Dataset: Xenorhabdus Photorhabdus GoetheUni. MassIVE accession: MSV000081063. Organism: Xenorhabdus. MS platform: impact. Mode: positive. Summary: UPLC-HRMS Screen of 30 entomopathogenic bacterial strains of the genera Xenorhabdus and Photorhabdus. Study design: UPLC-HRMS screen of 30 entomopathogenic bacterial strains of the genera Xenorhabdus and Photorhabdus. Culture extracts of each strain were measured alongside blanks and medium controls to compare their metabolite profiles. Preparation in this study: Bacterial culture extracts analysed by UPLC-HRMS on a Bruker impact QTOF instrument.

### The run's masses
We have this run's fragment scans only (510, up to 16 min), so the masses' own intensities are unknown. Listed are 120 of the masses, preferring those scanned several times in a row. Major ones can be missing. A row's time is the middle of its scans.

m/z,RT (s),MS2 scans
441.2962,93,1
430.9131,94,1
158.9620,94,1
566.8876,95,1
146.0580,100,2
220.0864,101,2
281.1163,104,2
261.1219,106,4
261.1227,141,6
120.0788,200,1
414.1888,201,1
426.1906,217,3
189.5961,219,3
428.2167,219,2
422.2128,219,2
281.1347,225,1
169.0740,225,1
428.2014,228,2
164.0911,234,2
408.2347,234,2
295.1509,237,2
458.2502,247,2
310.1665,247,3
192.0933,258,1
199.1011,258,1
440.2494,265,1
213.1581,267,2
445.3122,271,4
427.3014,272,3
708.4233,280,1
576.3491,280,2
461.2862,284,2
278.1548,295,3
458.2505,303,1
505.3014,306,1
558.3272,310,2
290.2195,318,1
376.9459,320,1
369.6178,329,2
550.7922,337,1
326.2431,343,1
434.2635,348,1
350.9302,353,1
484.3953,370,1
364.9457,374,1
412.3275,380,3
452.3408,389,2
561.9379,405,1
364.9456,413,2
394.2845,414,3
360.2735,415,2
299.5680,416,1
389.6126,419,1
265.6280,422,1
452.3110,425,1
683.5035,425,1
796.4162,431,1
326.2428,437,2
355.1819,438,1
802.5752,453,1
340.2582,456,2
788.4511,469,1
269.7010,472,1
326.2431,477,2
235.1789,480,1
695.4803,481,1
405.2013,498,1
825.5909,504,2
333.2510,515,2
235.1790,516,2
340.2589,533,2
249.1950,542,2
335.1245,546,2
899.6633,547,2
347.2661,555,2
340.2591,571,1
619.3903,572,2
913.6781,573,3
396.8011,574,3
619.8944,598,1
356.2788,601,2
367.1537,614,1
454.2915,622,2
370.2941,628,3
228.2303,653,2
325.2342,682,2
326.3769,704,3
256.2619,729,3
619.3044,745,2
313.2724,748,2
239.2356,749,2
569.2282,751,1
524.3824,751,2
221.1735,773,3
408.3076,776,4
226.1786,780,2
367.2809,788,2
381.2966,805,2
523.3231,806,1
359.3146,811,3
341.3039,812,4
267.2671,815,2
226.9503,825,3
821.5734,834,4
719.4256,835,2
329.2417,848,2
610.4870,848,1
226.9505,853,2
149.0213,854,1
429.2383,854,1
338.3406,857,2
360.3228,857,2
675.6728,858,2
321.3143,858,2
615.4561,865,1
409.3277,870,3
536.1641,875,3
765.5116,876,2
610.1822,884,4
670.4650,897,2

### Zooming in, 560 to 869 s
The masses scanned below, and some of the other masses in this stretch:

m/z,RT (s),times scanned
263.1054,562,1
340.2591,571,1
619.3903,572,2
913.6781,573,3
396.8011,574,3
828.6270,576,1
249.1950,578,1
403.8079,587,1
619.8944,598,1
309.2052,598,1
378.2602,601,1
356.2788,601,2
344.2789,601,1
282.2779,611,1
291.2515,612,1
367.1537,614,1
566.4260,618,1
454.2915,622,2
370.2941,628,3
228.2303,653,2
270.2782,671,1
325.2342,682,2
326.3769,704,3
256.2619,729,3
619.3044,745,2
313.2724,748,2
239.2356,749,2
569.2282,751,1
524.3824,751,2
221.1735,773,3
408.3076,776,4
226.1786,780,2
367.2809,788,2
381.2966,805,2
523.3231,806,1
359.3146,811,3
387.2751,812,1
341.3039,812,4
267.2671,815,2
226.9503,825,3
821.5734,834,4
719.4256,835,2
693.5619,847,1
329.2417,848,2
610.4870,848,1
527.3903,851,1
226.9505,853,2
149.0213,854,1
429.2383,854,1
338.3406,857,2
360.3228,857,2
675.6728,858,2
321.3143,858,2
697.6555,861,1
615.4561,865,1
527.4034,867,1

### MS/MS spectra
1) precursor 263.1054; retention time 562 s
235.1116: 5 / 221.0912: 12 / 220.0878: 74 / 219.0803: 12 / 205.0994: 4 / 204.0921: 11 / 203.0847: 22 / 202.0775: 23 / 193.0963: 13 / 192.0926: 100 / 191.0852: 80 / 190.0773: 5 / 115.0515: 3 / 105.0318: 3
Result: Neutral losses: C2H4O2 to 203.0847. Candidate ion formulas, none certain: C18H15O2+ 0.89. If C18H15O2+: fragments: 235.1116 C17H15O+, 219.0803 C16H11O+, 205.0994 C16H13+, 203.0847 C16H11+, 191.0852 C15H11+. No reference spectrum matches.

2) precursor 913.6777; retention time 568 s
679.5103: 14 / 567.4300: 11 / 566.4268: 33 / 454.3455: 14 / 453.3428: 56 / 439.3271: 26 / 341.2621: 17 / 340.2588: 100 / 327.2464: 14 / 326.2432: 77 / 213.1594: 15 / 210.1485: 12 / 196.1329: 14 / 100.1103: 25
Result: C50H89N8O7+; most likely C50H88N8O7 as [M+H]+. No structure assigned. Estimated probability 0.78.
Possible structures for C50H88N8O7 [M+H]+ (probability): CC(C)C(NC(=O)C(C(C)C)N(C)C)C(=O)N(C)C(C(=O)N(C)C(C(=O)N(C)C(C(=O)N(C)C(C(=O)N(C)C(C(=O)NCCc1ccccc1)C(C)C)C(C)C)C(C)C)C(C)C)C(C)C (in silico) (13%) | CNC(CC(C)C)C(=O)N(C)C(C(=O)NC(C(=O)N(C)C(C(=O)N(C)C(C(=O)N(C)C(C(=O)N(C)C(C(=O)NCCc1ccccc1)C(C)C)C(C)C)C(C)C)C(C)C)C(C)C)C(C)C (7%) | not listed (80%)
Annotated peaks: m/z 100.1103 C6H14N+ | m/z 196.1329 C11H18NO2+ | m/z 210.1485 C12H20NO2+

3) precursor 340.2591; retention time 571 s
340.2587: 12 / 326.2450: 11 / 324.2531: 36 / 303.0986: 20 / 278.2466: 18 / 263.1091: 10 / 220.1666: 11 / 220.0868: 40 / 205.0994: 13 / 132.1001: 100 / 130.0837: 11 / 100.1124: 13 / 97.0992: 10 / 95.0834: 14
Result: Low-mass fragments fit 100.1124 C6H14N+, 97.0992 C7H13+. No formula scored well. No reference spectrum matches.

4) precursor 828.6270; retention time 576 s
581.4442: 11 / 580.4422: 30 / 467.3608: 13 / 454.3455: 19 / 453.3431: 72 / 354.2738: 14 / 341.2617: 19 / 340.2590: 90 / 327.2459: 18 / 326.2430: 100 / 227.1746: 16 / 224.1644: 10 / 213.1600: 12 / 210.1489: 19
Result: Tentative composition C46H82N7O6+. Estimated probability 0.51.
Annotated peaks: m/z 210.1489 C12H20NO2+ | m/z 224.1644 C13H22NO2+ | m/z 227.1746 C12H23N2O2+

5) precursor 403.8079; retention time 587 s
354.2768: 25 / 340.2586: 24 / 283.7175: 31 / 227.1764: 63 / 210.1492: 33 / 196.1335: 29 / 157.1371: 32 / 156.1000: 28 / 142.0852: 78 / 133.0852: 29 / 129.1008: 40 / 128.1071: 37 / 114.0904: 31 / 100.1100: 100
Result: Low-mass fragments fit 100.1100 C6H14N+. No formula scored well. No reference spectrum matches.

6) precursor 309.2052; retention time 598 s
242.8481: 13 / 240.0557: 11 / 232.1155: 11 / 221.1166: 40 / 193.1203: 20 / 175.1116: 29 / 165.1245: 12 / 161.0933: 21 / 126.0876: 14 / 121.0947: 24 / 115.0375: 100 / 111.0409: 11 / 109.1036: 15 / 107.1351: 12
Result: Tentative composition C18H29O4+. Estimated probability 0.84.
Annotated peaks: m/z 115.0375 C5H7O3+ | m/z 161.0933 C11H13O+ | m/z 165.1245 C11H17O+ | m/z 175.1116 C12H15O+ | m/z 193.1203 C12H17O2+ | m/z 221.1166 C13H17O3+ (loss of C5H12O)

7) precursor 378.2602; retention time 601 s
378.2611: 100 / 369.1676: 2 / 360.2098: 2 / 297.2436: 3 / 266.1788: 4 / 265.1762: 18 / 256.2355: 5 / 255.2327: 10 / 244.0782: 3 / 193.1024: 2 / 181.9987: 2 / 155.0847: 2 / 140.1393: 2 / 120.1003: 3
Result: Ion formula C20H37NNaO4+; adduct and structure open. Another ion of the same compound would help confirm this.

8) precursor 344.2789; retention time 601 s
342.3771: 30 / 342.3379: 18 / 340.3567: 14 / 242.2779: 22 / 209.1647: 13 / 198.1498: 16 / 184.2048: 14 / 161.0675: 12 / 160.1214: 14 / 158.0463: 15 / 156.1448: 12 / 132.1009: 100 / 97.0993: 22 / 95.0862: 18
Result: Tentative composition C19H38NO4+.

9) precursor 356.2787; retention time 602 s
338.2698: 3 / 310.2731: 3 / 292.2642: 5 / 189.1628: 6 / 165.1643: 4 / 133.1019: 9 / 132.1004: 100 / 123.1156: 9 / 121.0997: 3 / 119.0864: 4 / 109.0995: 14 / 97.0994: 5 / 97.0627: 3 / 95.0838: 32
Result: C20H38NO4+; most likely C20H37NO4 as [M+H]+. No structure assigned. Estimated probability 0.96. Class: Carboxylic acids and derivatives.
Annotated peaks: m/z 95.0838 C7H11+ | m/z 97.0994 C7H13+ | m/z 109.0995 C8H13+ | m/z 123.1156 C9H15+ | m/z 132.1004 C6H14NO2+ | m/z 189.1628 C14H21+

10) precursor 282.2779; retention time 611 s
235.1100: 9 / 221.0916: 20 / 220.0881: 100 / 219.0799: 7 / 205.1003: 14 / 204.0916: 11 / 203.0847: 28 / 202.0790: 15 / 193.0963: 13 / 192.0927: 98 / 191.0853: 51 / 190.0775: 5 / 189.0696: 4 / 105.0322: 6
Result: Tentative composition C18H36NO+. A better scan would help confirm this. Some main peaks are unassigned, so the spectrum may be mixed.

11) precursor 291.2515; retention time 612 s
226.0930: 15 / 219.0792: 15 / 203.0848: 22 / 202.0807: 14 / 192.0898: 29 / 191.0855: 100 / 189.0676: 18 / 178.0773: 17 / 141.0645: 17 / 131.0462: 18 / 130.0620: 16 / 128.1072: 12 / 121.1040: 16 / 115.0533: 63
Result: No formula scored well. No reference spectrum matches.

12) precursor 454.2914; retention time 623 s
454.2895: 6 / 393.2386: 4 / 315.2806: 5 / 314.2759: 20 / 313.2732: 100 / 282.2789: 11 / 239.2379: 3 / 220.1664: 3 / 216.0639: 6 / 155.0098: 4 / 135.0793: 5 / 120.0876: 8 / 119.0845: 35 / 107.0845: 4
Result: LPE 16:0, C21H44NO7P, [M+H]+; lysophosphatidylethanolamine by its class-specific fragments. The spectrum gives chain length, not branching or attachment site.
Annotated peaks: m/z 107.0845 C8H11+ | m/z 119.0845 C9H11+ | m/z 135.0793 C9H11O+ | m/z 282.2789 C18H36NO+ | m/z 313.2732 C19H37O3+ | m/z 393.2386 C19H38O6P+ (loss of C2H7NO) | m/z 454.2895 precursor

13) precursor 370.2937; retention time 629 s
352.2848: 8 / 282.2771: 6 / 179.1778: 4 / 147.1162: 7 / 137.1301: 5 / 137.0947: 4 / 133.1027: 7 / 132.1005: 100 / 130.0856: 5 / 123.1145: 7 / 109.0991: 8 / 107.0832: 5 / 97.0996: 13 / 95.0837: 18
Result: Tentative composition C21H40NO4+. Estimated probability 0.80. Class: Carboxylic acids and derivatives.
Annotated peaks: m/z 95.0837 C7H11+ | m/z 97.0996 C7H13+ | m/z 107.0832 C8H11+ | m/z 109.0991 C8H13+ | m/z 123.1145 C9H15+ | m/z 130.0856 C6H12NO2+ | m/z 132.1005 C6H14NO2+ | m/z 137.1301 C10H17+ | m/z 147.1162 C11H15+ | m/z 179.1778 C13H23+ | m/z 282.2771 C18H36NO+ (loss of C3H4O3) | m/z 352.2848 C21H38NO3+ (loss of H2O)

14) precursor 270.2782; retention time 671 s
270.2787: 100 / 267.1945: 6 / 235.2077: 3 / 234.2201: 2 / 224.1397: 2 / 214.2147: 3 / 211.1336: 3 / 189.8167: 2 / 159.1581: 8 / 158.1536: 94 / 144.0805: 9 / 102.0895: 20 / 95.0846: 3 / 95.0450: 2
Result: C17H36NO+; most likely C17H35NO as [M+H]+. No structure assigned. Estimated probability 0.93.
Possible structures for C17H35NO [M+H]+ (probability): N-octylnonanamide, CCCCCCCCNC(=O)CCCCCCCC (14%) | N-(2-ethylhexyl)-3,5,5-trimethylhexanamide, CCCCC(CC)CNC(=O)CC(C)CC(C)(C)C (9%) | 7-methyl-N-octyloctanamide, CCCCCCCCNC(=O)CCCCCC(C)C (6%) | not listed (71%)
Annotated peaks: m/z 102.0895 C5H12NO+ | m/z 158.1536 C9H20NO+ | m/z 270.2787 precursor

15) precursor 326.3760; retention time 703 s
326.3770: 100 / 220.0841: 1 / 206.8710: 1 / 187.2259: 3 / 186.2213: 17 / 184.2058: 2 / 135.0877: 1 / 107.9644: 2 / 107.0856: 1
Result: Didecyl-dimethylammonium, CCCCCCCCCC[N+](C)(C)CCCCCCCCCC or a close isomer (C22H48N, [M]+). Estimated probability 0.95.
Annotated peaks: m/z 184.2058 C12H26N+ | m/z 186.2213 C12H28N+ | m/z 326.3770 precursor

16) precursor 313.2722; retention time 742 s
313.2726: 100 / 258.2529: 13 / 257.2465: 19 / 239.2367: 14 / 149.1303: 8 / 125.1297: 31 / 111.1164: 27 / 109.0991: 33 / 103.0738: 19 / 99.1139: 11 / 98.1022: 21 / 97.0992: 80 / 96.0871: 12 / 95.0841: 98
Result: Ion formula C19H37O3+; adduct and structure open. Estimated probability 1.00.
Annotated peaks: m/z 95.0841 C7H11+ | m/z 97.0992 C7H13+ | m/z 103.0738 C5H11O2+ | m/z 109.0991 C8H13+ | m/z 111.1164 C8H15+ | m/z 125.1297 C9H17+ | m/z 149.1303 C11H17+ | m/z 239.2367 C16H31O+ (loss of C3H6O2) | m/z 257.2465 C16H33O2+ (loss of C3H4O) | m/z 313.2726 precursor

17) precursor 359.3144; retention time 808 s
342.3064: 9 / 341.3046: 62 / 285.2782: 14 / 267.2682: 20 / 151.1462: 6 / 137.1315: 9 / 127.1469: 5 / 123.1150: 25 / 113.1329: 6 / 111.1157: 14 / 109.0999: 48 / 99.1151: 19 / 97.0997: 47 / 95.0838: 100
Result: Lipid MG 18:0 (C21H42O4, [M+H]+); chains and positions are not fixed. Estimated probability 0.90.
Annotated peaks: m/z 95.0838 C7H11+ | m/z 97.0997 C7H13+ | m/z 99.1151 C7H15+ | m/z 109.0999 C8H13+ | m/z 111.1157 C8H15+ | m/z 113.1329 C8H17+ | m/z 123.1150 C9H15+ | m/z 127.1469 C9H19+ | m/z 137.1315 C10H17+ | m/z 151.1462 C11H19+ | m/z 267.2682 C18H35O+ (loss of C3H8O3) | m/z 285.2782 C18H37O2+ (loss of C3H6O2) | m/z 341.3046 C21H41O3+ (loss of H2O)

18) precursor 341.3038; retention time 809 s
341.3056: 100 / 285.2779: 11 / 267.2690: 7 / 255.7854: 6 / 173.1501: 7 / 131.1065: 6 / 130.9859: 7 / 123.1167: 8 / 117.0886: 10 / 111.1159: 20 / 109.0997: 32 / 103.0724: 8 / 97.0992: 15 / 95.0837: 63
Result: Comes out with scan 17, and the two masses fit one molecule, C21H42O4, as [M+H]+ there and [M+H-H2O]+ here. So this ion is probably C21H41O3+.
Annotated peaks: m/z 95.0837 C7H11+ | m/z 97.0992 C7H13+ | m/z 109.0997 C8H13+ | m/z 111.1159 C8H15+ | m/z 117.0886 C6H13O2+ | m/z 123.1167 C9H15+ | m/z 131.1065 C7H15O2+ | m/z 173.1501 C10H21O2+ | m/z 285.2779 C18H37O2+ (loss of C3H4O) | m/z 341.3056 precursor

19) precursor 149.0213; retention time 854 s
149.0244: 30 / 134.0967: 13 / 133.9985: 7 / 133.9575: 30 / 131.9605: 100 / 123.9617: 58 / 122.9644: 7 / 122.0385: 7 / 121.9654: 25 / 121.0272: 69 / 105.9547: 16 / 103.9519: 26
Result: Likely inorganic or metal-containing ion. Estimated probability 0.80.

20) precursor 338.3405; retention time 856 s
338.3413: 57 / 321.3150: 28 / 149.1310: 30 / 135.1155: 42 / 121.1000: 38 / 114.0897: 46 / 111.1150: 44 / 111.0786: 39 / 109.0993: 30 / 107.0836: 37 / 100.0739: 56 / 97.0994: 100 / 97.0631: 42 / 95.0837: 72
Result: Ion formula C22H44NO+; adduct and structure open. Estimated probability 1.00.
Annotated peaks: m/z 95.0837 C7H11+ | m/z 97.0631 C6H9O+ | m/z 97.0994 C7H13+ | m/z 100.0739 C5H10NO+ | m/z 107.0836 C8H11+ | m/z 109.0993 C8H13+ | m/z 111.0786 C7H11O+ | m/z 111.1150 C8H15+ | m/z 114.0897 C6H12NO+ | m/z 121.1000 C9H13+ | m/z 135.1155 C10H15+ | m/z 149.1310 C11H17+ | m/z 321.3150 C22H41O+ (loss of NH3) | m/z 338.3413 precursor

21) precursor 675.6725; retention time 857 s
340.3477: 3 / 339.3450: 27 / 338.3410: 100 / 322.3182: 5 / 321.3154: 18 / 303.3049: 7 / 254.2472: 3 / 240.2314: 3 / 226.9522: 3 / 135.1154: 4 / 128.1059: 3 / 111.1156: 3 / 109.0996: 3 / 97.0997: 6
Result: Ion formula C44H87N2O2+; adduct and structure open. Estimated probability 0.99. Class: Fatty Acyls.
Annotated peaks: m/z 97.0997 C7H13+ | m/z 303.3049 C22H39+ | m/z 321.3154 C22H41O+ | m/z 338.3410 C22H44NO+

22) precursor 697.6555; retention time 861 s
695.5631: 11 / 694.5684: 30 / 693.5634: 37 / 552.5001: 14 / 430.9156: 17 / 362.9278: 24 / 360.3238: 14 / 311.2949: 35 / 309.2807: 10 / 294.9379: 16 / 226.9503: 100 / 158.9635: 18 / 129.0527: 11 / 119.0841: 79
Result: Ion formula C44H86N2NaO2+; adduct and structure open. A better scan would help confirm this. Some main peaks are unassigned, so the spectrum may be mixed.

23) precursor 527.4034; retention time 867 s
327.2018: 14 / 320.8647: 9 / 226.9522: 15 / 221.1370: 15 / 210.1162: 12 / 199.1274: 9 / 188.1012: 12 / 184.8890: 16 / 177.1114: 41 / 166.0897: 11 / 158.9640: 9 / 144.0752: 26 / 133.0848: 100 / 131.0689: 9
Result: No formula scored well. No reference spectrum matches.

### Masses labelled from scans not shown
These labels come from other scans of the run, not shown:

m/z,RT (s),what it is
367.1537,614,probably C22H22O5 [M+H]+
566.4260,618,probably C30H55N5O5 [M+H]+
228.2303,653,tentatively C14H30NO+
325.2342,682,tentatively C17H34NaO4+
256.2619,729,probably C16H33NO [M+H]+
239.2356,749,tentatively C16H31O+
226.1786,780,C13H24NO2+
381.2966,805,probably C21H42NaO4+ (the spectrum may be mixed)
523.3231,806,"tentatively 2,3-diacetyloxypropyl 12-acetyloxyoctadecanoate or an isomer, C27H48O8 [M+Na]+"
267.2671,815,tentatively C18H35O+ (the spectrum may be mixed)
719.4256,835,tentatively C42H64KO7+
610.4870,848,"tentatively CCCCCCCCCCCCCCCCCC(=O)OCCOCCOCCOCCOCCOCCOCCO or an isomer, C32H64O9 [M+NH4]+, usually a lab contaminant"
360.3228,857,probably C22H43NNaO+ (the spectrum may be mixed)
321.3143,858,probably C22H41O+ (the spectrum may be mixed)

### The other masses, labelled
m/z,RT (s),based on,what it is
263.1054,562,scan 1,unknown
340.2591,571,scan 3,unknown
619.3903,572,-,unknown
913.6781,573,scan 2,probably C50H88N8O7 [M+H]+
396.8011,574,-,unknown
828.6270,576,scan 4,tentatively C46H82N7O6+
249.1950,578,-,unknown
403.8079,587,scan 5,unknown
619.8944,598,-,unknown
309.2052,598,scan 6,tentatively C18H29O4+
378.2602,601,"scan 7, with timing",probably [M+Na]+ of the molecule that gives 356.2788 (C20H37NO4)
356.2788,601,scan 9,probably C20H37NO4 [M+H]+
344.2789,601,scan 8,tentatively C19H38NO4+
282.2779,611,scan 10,tentatively C18H36NO+ (the spectrum may be mixed)
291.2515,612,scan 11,unknown
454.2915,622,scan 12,"LPE 16:0, C21H44NO7P [M+H]+"
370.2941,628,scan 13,tentatively C21H40NO4+
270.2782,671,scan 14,probably C17H35NO [M+H]+
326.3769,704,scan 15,"Didecyl-dimethylammonium or an isomer, C22H48N [M]+, usually a lab contaminant"
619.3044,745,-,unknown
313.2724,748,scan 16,C19H37O3+
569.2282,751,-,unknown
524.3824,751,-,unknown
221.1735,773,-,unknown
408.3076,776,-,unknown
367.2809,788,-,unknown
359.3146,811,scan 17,"MG 18:0, C21H42O4 [M+H]+"
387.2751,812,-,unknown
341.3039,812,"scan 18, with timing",probably [M+H-H2O]+ of the molecule that gives 359.3146 (MG 18:0)
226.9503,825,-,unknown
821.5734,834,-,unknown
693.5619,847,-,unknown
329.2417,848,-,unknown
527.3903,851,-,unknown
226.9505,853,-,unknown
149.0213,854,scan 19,probably an inorganic or metal-containing ion
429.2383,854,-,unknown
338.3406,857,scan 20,C22H44NO+
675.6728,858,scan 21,C44H87N2O2+
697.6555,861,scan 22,probably C44H86N2NaO2+ (the spectrum may be mixed)
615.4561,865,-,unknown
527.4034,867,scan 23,unknown

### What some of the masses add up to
- At 601 s, 2 masses probably come from one molecule, C20H37NO4: 356.2788 [M+H]+ and 378.2602 [M+Na]+.
- At 811 s, 2 masses probably come from one molecule, MG 18:0 (C21H42O4): 359.3146 [M+H]+ and 341.3039 [M+H-H2O]+.